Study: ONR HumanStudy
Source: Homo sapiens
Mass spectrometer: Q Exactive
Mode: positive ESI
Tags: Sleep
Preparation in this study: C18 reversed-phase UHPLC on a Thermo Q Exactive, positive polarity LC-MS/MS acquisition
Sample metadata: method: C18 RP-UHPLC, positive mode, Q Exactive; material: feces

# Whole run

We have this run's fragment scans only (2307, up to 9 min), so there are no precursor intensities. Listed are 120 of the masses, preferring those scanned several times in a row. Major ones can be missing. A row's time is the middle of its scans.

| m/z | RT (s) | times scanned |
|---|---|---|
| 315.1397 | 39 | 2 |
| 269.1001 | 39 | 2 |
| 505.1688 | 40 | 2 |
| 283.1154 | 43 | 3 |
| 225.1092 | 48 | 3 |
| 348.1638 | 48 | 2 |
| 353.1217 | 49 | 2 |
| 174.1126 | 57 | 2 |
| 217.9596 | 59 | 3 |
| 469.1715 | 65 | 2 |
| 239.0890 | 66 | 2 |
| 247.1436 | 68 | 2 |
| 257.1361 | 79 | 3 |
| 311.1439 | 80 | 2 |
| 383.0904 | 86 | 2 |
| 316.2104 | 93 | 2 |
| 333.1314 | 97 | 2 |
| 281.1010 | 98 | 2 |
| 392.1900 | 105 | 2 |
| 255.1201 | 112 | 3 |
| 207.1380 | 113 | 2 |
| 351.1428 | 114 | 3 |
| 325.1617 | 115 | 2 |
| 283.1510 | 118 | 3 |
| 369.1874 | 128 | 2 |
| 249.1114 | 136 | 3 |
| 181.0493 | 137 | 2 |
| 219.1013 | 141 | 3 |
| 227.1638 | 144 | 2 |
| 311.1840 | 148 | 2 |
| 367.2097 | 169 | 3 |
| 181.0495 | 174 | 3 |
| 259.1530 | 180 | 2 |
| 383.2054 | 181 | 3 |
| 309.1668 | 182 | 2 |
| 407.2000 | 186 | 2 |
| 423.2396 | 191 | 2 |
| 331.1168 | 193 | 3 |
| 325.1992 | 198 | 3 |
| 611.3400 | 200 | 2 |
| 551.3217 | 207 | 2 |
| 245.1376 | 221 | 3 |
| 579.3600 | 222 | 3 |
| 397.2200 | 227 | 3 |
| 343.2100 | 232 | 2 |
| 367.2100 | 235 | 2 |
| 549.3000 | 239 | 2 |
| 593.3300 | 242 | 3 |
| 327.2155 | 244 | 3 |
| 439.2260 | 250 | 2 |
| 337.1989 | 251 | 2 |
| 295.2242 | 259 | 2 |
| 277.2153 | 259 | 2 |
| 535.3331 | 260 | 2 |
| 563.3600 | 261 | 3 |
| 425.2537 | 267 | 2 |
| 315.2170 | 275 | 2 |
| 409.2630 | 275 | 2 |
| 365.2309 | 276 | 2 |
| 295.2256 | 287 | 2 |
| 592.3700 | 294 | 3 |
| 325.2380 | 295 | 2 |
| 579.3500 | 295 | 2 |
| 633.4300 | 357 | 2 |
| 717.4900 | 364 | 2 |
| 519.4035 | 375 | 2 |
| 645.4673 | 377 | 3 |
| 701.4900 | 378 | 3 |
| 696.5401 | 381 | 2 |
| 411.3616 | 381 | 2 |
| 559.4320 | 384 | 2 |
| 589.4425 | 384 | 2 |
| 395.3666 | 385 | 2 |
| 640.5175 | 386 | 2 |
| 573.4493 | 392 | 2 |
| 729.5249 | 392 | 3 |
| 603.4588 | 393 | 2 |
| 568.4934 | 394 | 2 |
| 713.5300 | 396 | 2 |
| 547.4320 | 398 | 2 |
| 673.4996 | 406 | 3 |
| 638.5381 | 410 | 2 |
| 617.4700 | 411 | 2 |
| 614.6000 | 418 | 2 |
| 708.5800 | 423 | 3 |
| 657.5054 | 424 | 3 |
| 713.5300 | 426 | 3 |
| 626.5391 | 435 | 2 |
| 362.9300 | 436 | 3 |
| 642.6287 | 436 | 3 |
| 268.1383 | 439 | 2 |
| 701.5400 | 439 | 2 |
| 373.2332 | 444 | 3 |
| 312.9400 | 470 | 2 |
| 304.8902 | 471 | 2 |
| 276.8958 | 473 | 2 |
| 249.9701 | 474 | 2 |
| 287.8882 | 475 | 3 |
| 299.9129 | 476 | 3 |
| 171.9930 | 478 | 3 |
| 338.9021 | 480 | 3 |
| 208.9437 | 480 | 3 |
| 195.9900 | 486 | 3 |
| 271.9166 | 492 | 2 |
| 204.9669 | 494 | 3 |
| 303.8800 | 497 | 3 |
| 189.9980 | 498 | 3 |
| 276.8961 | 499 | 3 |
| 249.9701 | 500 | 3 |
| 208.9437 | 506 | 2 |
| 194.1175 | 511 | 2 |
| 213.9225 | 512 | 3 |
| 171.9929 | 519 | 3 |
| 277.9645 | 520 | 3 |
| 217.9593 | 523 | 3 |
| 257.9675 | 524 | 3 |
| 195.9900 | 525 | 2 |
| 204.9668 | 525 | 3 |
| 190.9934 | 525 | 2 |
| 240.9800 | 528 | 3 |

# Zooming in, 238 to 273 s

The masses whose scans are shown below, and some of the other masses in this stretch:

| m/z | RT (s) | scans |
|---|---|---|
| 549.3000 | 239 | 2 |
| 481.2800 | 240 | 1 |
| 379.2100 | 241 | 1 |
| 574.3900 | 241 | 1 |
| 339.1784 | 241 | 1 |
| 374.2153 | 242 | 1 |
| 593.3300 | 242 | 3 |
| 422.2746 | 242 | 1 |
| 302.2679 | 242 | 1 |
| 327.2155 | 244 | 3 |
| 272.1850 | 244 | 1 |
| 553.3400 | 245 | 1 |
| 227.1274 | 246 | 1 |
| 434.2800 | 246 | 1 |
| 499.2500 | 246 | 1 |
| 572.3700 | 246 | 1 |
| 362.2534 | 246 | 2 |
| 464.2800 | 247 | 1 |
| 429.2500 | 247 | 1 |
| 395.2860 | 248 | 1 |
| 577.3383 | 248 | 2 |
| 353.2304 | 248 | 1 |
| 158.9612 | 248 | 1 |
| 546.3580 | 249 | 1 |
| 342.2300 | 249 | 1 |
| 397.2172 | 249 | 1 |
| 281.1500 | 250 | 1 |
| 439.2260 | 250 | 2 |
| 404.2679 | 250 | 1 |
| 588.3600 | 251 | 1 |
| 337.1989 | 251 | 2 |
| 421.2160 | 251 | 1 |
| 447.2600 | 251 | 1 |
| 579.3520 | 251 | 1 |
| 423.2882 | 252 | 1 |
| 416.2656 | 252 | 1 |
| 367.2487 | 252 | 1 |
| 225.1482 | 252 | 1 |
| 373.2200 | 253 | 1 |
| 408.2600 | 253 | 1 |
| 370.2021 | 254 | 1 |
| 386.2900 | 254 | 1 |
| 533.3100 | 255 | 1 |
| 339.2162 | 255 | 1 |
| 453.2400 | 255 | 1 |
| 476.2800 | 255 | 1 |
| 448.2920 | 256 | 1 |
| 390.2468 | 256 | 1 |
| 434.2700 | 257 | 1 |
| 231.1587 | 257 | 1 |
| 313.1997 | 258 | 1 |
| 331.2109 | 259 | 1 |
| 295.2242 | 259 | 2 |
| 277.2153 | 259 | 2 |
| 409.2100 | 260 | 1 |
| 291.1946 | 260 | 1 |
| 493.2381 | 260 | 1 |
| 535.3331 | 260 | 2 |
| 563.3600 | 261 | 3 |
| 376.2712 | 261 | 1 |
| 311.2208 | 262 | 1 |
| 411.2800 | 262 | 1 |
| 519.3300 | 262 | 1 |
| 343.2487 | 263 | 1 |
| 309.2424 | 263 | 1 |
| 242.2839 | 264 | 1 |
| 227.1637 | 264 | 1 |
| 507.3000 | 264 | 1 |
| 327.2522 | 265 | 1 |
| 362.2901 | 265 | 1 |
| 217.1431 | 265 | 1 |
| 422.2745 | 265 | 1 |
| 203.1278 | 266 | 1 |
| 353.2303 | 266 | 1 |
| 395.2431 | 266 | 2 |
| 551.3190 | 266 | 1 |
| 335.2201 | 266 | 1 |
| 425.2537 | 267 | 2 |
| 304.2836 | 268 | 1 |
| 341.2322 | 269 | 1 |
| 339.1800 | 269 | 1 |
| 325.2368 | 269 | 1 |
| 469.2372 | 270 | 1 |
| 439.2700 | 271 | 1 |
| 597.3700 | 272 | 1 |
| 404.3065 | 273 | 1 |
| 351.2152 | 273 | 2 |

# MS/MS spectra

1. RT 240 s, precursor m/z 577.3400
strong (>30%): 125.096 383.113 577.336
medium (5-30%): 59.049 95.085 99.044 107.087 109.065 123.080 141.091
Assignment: By mass alone: 107.087 C8H11+, 95.085 C7H11+, 59.049 C3H7O+. No formula scored well. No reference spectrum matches.

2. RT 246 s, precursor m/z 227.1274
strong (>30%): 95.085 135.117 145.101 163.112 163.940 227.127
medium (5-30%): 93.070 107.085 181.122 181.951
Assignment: Likely formula C12H18O4 ([M+H]+, ion C12H19O4+).
Peak assignments:
  227.127 = precursor
  181.122 = C11H17O2+ (CH2O2 lost)
  163.112 = C11H15O+ (CH2O2 + H2O lost)
  145.101 = C11H13+
  135.117 = C10H15+ (C2H4O4 lost)
  107.085 = C8H11+
  95.085 = C7H11+
  93.070 = C7H9+

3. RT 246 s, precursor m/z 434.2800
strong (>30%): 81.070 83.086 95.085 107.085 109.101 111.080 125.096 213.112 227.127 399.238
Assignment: By mass alone: 109.101 C8H13+, 107.085 C8H11+, 95.085 C7H11+, 83.086 C6H11+, 81.070 C6H9+. No formula scored well. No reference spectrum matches.

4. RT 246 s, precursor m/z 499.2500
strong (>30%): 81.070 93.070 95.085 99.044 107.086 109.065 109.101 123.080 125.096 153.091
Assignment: Ion formula probably C20H39N2O12+. The call may need more than this one scan.
Peak assignments:
  153.091 = C9H13O2+
  109.101 = C8H13+
  109.065 = C7H9O+
  107.086 = C8H11+
  99.044 = C5H7O2+
  95.085 = C7H11+
  93.070 = C7H9+
  81.070 = C6H9+

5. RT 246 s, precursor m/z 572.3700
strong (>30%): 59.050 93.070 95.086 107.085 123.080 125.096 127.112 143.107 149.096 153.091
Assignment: By mass alone: 107.085 C8H11+, 95.086 C7H11+, 93.070 C7H9+, 59.050 C3H7O+. Ranked ion formulas (unconfirmed): C30H55NO7P+, score 0.39. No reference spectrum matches.

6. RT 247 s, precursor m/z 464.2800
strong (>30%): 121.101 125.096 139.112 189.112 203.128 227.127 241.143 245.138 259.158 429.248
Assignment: Ion formula probably C22H42NO9+.
Peak assignments:
  429.248 = C22H37O8+ (H2O + NH3 lost)
  245.138 = C12H21O5+
  241.143 = C13H21O4+
  227.127 = C12H19O4+
  203.128 = C10H19O4+
  189.112 = C9H17O4+
  139.112 = C9H15O+

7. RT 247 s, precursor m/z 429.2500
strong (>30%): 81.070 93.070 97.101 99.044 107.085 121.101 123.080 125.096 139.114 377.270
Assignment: Composition C22H37O8+; not identified further. This scan alone may not settle the call.
Peak assignments:
  107.085 = C8H11+
  99.044 = C5H7O2+
  97.101 = C7H13+
  93.070 = C7H9+
  81.070 = C6H9+

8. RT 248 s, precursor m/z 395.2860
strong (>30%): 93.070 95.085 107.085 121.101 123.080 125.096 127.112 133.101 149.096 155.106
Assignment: By mass alone: 133.101 C10H13+, 107.085 C8H11+, 95.085 C7H11+, 93.070 C7H9+. No formula scored well. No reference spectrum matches.

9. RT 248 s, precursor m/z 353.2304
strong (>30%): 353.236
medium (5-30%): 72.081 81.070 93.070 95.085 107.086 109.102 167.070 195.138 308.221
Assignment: By mass alone: 109.102 C8H13+, 107.086 C8H11+, 95.085 C7H11+, 93.070 C7H9+, 81.070 C6H9+, 72.081 C4H10N+. No formula scored well. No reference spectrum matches.

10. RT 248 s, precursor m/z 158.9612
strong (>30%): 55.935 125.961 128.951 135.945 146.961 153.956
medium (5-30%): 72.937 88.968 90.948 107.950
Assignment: Reads as inorganic or metal-containing ion.

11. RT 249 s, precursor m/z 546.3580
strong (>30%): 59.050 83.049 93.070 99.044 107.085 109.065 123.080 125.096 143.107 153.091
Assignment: Ion formula probably C28H52NO9+. Class: Fatty Acyls.
Peak assignments:
  153.091 = C9H13O2+
  143.107 = C8H15O2+
  109.065 = C7H9O+
  107.085 = C8H11+
  99.044 = C5H7O2+
  93.070 = C7H9+
  83.049 = C5H7O+
  59.050 = C3H7O+

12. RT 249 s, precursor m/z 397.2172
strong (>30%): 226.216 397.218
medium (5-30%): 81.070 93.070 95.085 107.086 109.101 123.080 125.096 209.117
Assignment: By mass alone: 109.101 C8H13+, 107.086 C8H11+, 95.085 C7H11+, 93.070 C7H9+, 81.070 C6H9+. Ranked ion formulas (unconfirmed): C16H33N2O9+, score 0.10. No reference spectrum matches.

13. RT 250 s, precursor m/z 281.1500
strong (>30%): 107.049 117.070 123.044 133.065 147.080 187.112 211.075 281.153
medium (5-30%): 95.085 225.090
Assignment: Likely formula C19H20O2 ([M+H]+, ion C19H21O2+).
Peak assignments:
  281.153 = precursor
  225.090 = C15H13O2+ (C4H8 lost)
  211.075 = C14H11O2+ (C5H10 lost)
  187.112 = C13H15O+ (C6H6O lost)
  147.080 = C10H11O+
  133.065 = C9H9O+
  123.044 = C7H7O2+
  117.070 = C9H9+
  107.049 = C7H7O+
  95.085 = C7H11+
Chance of each structure for C19H20O2 [M+H]+:
  0.46 Oc1ccc2cc1Oc1ccc(cc1)CCCC=CCC2
  0.54 none of these

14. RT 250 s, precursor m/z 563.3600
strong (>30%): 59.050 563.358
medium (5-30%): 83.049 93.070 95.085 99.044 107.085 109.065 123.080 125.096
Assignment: By mass alone: 107.085 C8H11+, 95.085 C7H11+, 93.070 C7H9+, 59.050 C3H7O+. Ranked ion formulas (unconfirmed): C32H51O8+, score 0.12. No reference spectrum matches.

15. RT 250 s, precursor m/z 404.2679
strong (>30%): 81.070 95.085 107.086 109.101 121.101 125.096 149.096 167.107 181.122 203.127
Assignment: By mass alone: 109.101 C8H13+, 107.086 C8H11+, 95.085 C7H11+, 81.070 C6H9+. No formula scored well. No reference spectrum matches.

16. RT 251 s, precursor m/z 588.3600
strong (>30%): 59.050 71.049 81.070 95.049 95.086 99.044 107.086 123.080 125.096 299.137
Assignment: By mass alone: 107.086 C8H11+, 95.086 C7H11+, 81.070 C6H9+, 59.050 C3H7O+. No formula scored well. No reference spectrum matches.

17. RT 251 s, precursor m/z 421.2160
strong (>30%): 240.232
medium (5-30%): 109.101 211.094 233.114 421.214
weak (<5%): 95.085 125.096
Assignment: Ion formula probably C21H34NaO7+. This ion alone may not settle the call.

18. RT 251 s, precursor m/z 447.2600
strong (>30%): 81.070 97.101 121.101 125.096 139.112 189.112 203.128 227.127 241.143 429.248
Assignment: Ion formula probably C22H39O9+.
Peak assignments:
  429.248 = C22H37O8+ (H2O lost)
  241.143 = C13H21O4+
  227.127 = C12H19O4+
  203.128 = C10H19O4+
  189.112 = C9H17O4+
  139.112 = C9H15O+
  97.101 = C7H13+
  81.070 = C6H9+

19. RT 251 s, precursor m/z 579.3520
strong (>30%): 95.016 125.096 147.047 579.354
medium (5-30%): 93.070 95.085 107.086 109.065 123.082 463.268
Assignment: Ion formula probably C30H52NaO9+. This ion alone may not settle the call.
Peak assignments:
  579.354 = precursor
  463.268 = C24H40NaO7+
  109.065 = C7H9O+
  107.086 = C8H11+
  95.085 = C7H11+
  93.070 = C7H9+

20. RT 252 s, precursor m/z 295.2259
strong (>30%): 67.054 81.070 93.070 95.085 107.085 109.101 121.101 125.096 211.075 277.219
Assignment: Likely formula C18H30O3 ([M+H]+, ion C18H31O3+).
Peak assignments:
  109.101 = C8H13+
  107.085 = C8H11+
  95.085 = C7H11+
  93.070 = C7H9+
  81.070 = C6H9+
  67.054 = C5H7+

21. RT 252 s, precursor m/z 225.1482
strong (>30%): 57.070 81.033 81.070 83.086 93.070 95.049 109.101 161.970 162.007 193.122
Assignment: Likely formula C13H20O3 ([M+H]+, ion C13H21O3+).
Peak assignments:
  193.122 = C12H17O2+ (CH4O lost)
  109.101 = C8H13+
  95.049 = C6H7O+
  93.070 = C7H9+
  83.086 = C6H11+
  81.070 = C6H9+
  81.033 = C5H5O+
  57.070 = C4H9+
Chance of each structure for C13H20O3 [M+H]+:
  0.18 Methyl jasmonate, CCC=CCC1C(=O)CCC1CC(=O)OC
  0.05 methyl 8-(furan-2-yl)octanoate, COC(=O)CCCCCCCc1ccco1
  0.77 none of these

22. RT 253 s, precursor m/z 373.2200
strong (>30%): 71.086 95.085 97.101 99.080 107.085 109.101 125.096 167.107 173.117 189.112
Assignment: Likely formula C19H32O7 ([M+H]+, ion C19H33O7+). This scan alone may not settle the call.
Peak assignments:
  189.112 = C9H17O4+
  173.117 = C9H17O3+
  167.107 = C10H15O2+
  109.101 = C8H13+
  107.085 = C8H11+
  99.080 = C6H11O+
  97.101 = C7H13+
  95.085 = C7H11+
  71.086 = C5H11+

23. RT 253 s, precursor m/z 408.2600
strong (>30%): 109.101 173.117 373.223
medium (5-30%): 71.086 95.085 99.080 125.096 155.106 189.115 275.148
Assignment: Ion formula probably C19H38NO8+.
Peak assignments:
  373.223 = C19H33O7+ (H2O + NH3 lost)
  275.148 = C13H23O6+
  173.117 = C9H17O3+
  155.106 = C9H15O2+
  109.101 = C8H13+
  99.080 = C6H11O+
  95.085 = C7H11+
  71.086 = C5H11+

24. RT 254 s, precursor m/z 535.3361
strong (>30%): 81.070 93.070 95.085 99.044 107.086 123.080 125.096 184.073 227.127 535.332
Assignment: By mass alone: 107.086 C8H11+, 95.085 C7H11+, 93.070 C7H9+, 81.070 C6H9+. Ranked ion formulas (unconfirmed): C29H47N2O7+, score 0.12. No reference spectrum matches.

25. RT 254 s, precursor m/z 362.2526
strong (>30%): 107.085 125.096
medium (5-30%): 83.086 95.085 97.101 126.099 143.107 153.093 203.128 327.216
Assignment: Ion formula probably C18H36NO6+. This ion alone may not settle the call.
Peak assignments:
  327.216 = C18H31O5+ (H2O + NH3 lost)
  203.128 = C10H19O4+
  143.107 = C8H15O2+
  107.085 = C8H11+
  97.101 = C7H13+
  95.085 = C7H11+
  83.086 = C6H11+

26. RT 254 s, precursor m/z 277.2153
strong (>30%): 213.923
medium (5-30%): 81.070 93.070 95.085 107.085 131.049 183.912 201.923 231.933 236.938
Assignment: Elutes with scan 20, and the two masses fit one molecule, C18H30O3, as [M+H]+ there and [M+H-H2O]+ here. So this ion is probably C18H29O2+.

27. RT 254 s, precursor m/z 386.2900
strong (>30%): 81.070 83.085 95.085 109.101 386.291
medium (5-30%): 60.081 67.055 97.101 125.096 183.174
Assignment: Likely formula C21H39NO5 ([M+H]+, ion C21H40NO5+).
Peak assignments:
  386.291 = precursor
  183.174 = C12H23O+
  109.101 = C8H13+
  97.101 = C7H13+
  95.085 = C7H11+
  83.085 = C6H11+
  81.070 = C6H9+
  67.055 = C5H7+
  60.081 = C3H10N+

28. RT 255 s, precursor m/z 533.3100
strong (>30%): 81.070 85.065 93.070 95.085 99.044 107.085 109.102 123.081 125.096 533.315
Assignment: By mass alone: 109.102 C8H13+, 107.085 C8H11+, 95.085 C7H11+, 93.070 C7H9+, 81.070 C6H9+. Ranked ion formulas (unconfirmed): C30H45O8+, score 0.49. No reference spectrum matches.

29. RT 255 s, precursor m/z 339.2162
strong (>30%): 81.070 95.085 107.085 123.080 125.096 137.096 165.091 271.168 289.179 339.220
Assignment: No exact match. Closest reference: FA 18:3;O2 ([M+H-H2O]+ 293.2111), shifted by +46.0055 (+CH2O2). Ion formula C19H31O5+. The scaffold is a hypothesis.
Peak assignments:
  339.220 = precursor
  165.091 = C10H13O2+
  137.096 = C9H13O+
  107.085 = C8H11+
  95.085 = C7H11+
  81.070 = C6H9+

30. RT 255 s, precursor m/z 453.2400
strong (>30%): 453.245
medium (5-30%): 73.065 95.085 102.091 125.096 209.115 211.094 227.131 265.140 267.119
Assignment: By mass alone: 95.085 C7H11+. No formula scored well. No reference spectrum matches.

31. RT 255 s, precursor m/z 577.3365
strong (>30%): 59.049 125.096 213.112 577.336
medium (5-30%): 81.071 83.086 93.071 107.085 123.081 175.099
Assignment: By mass alone: 107.085 C8H11+, 93.071 C7H9+, 83.086 C6H11+, 81.071 C6H9+, 59.049 C3H7O+. No formula scored well. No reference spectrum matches.

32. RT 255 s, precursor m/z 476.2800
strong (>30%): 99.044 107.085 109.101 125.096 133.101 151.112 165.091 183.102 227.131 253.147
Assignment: Ion formula probably C23H42NO9+.
Peak assignments:
  183.102 = C10H15O3+
  165.091 = C10H13O2+
  151.112 = C10H15O+
  133.101 = C10H13+
  109.101 = C8H13+
  107.085 = C8H11+
  99.044 = C5H7O2+

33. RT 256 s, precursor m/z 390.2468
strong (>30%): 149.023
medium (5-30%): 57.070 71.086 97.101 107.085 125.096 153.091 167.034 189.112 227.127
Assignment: Appears at about the same time as scan 22, and together they fit one molecule, C19H32O7, as [M+H]+ there and [M+NH4]+ here. That would make the ion C19H36NO7+.
Peak assignments:
  227.127 = C12H19O4+
  189.112 = C9H17O4+
  167.034 = C8H7O4+
  153.091 = C9H13O2+
  149.023 = C8H5O3+
  107.085 = C8H11+
  97.101 = C7H13+
  71.086 = C5H11+
  57.070 = C4H9+

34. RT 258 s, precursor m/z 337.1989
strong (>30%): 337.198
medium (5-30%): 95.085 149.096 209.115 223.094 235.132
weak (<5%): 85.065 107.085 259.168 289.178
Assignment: Composition C19H29O5+; not identified further. This scan alone may not settle the call.
Peak assignments:
  337.198 = precursor
  289.178 = C18H25O3+ (CH4O2 lost)
  259.168 = C17H23O2+ (C2H6O3 lost)
  235.132 = C14H19O3+
  107.085 = C8H11+
  95.085 = C7H11+
  85.065 = C5H9O+

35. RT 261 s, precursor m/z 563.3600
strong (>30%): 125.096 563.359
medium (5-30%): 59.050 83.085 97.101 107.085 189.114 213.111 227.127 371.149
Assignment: By mass alone: 107.085 C8H11+, 97.101 C7H13+, 83.085 C6H11+, 59.050 C3H7O+. Ranked ion formulas (unconfirmed): C32H51O8+, score 0.14. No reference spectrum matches.

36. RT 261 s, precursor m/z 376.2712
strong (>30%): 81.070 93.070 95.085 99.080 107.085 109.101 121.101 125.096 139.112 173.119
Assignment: Composition C19H38NO6+; not identified further.
Peak assignments:
  139.112 = C9H15O+
  109.101 = C8H13+
  107.085 = C8H11+
  99.080 = C6H11O+
  95.085 = C7H11+
  93.070 = C7H9+
  81.070 = C6H9+

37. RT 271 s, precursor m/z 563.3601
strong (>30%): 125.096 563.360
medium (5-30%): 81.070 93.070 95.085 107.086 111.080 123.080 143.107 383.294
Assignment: Losses from the precursor: C6H12O6 to 383.294. By mass alone: 107.086 C8H11+, 95.085 C7H11+, 93.070 C7H9+, 81.070 C6H9+. Ranked ion formulas (unconfirmed): C32H51O8+, score 0.16. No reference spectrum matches.

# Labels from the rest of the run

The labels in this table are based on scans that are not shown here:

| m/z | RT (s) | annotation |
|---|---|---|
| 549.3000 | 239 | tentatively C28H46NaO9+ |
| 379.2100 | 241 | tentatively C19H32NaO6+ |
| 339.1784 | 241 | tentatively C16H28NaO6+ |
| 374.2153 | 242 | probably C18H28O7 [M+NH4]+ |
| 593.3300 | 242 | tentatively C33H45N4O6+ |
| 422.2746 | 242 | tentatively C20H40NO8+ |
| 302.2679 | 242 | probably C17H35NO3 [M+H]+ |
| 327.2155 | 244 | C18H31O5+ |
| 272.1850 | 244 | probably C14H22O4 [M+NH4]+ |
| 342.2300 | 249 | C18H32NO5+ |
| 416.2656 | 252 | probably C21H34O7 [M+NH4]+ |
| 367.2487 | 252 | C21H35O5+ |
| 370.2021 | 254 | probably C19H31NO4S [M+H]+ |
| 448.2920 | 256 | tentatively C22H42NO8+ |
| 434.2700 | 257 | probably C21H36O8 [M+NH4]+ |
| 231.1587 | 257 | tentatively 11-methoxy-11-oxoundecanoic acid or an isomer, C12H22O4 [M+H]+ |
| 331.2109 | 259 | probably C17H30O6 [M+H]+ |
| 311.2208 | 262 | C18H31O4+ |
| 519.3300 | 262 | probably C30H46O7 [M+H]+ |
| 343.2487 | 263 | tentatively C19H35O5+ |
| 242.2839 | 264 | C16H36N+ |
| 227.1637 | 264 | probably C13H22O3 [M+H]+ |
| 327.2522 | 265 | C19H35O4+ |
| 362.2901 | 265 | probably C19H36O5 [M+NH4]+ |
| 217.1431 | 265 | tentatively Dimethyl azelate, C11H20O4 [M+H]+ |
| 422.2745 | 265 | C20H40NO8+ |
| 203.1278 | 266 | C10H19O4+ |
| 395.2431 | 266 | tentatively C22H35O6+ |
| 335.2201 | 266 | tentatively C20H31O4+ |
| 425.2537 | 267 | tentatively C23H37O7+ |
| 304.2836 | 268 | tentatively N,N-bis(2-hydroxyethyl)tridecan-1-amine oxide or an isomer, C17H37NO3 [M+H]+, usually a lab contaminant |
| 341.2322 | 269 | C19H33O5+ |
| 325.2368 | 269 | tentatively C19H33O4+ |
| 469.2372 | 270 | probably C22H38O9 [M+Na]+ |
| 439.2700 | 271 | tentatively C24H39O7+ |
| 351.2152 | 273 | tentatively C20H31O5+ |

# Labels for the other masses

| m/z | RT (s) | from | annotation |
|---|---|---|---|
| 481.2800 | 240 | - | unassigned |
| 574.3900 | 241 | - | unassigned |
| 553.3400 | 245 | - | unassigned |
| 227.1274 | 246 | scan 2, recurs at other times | probably C12H18O4 [M+H]+ (perhaps background, or a peak's tail) |
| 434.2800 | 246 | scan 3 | unassigned |
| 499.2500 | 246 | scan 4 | tentatively C20H39N2O12+ |
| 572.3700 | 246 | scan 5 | unassigned |
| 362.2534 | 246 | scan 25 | tentatively C18H36NO6+ |
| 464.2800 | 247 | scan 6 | tentatively C22H42NO9+ |
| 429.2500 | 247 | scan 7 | probably C22H37O8+ |
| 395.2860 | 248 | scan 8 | unassigned |
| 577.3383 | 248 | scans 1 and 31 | unassigned |
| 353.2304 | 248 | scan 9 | unassigned |
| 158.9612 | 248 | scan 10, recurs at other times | probably an inorganic or metal-containing ion (perhaps background, or a peak's tail) |
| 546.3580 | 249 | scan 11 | tentatively C28H52NO9+ |
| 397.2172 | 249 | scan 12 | unassigned |
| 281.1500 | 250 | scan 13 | probably C19H20O2 [M+H]+ |
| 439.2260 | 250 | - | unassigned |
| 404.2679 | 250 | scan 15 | unassigned |
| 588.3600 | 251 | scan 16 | unassigned |
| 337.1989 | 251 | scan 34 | probably C19H29O5+ |
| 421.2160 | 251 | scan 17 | tentatively C21H34NaO7+ |
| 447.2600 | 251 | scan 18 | tentatively C22H39O9+ |
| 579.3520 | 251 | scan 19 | tentatively C30H52NaO9+ |
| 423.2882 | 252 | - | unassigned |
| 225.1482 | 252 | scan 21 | probably C13H20O3 [M+H]+ |
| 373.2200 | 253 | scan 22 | probably C19H32O7 [M+H]+ |
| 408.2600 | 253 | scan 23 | tentatively C19H38NO8+ |
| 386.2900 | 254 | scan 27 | probably C21H39NO5 [M+H]+ |
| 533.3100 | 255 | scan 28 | unassigned |
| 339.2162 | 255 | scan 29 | C19H31O5+ |
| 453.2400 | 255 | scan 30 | unassigned |
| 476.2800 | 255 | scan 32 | tentatively C23H42NO9+ |
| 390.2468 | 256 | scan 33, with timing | probably [M+NH4]+ of the molecule that gives 373.2200 (C19H32O7) |
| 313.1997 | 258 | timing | probably [M+H-H2O]+ of the molecule that gives 331.2109 (C17H30O6) |
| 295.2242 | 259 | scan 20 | probably C18H30O3 [M+H]+ |
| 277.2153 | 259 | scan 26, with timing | probably [M+H-H2O]+ of the molecule that gives 295.2242 (C18H30O3) |
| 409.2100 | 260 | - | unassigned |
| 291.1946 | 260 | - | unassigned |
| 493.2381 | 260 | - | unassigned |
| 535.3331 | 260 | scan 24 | unassigned |
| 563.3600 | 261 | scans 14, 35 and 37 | unassigned |
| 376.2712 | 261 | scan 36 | C19H38NO6+ |
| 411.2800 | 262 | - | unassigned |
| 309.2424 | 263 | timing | probably [M+H-2H2O]+ of the molecule that gives 362.2901 (C19H36O5) |
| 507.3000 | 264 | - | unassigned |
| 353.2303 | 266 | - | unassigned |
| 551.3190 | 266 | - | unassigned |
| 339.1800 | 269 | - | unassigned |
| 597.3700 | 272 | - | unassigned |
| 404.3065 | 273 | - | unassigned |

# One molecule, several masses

- At 253 s, 2 masses probably come from one molecule, C19H32O7: 373.2200 [M+H]+ and 390.2468 [M+NH4]+.
- At 259 s, 2 masses probably come from one molecule, C17H30O6: 331.2109 [M+H]+ and 313.1997 [M+H-H2O]+.
- At 259 s, 2 masses probably come from one molecule, C18H30O3: 295.2242 [M+H]+ and 277.2153 [M+H-H2O]+.
- At 265 s, 2 masses probably come from one molecule, C19H36O5: 362.2901 [M+NH4]+ and 309.2424 [M+H-2H2O]+.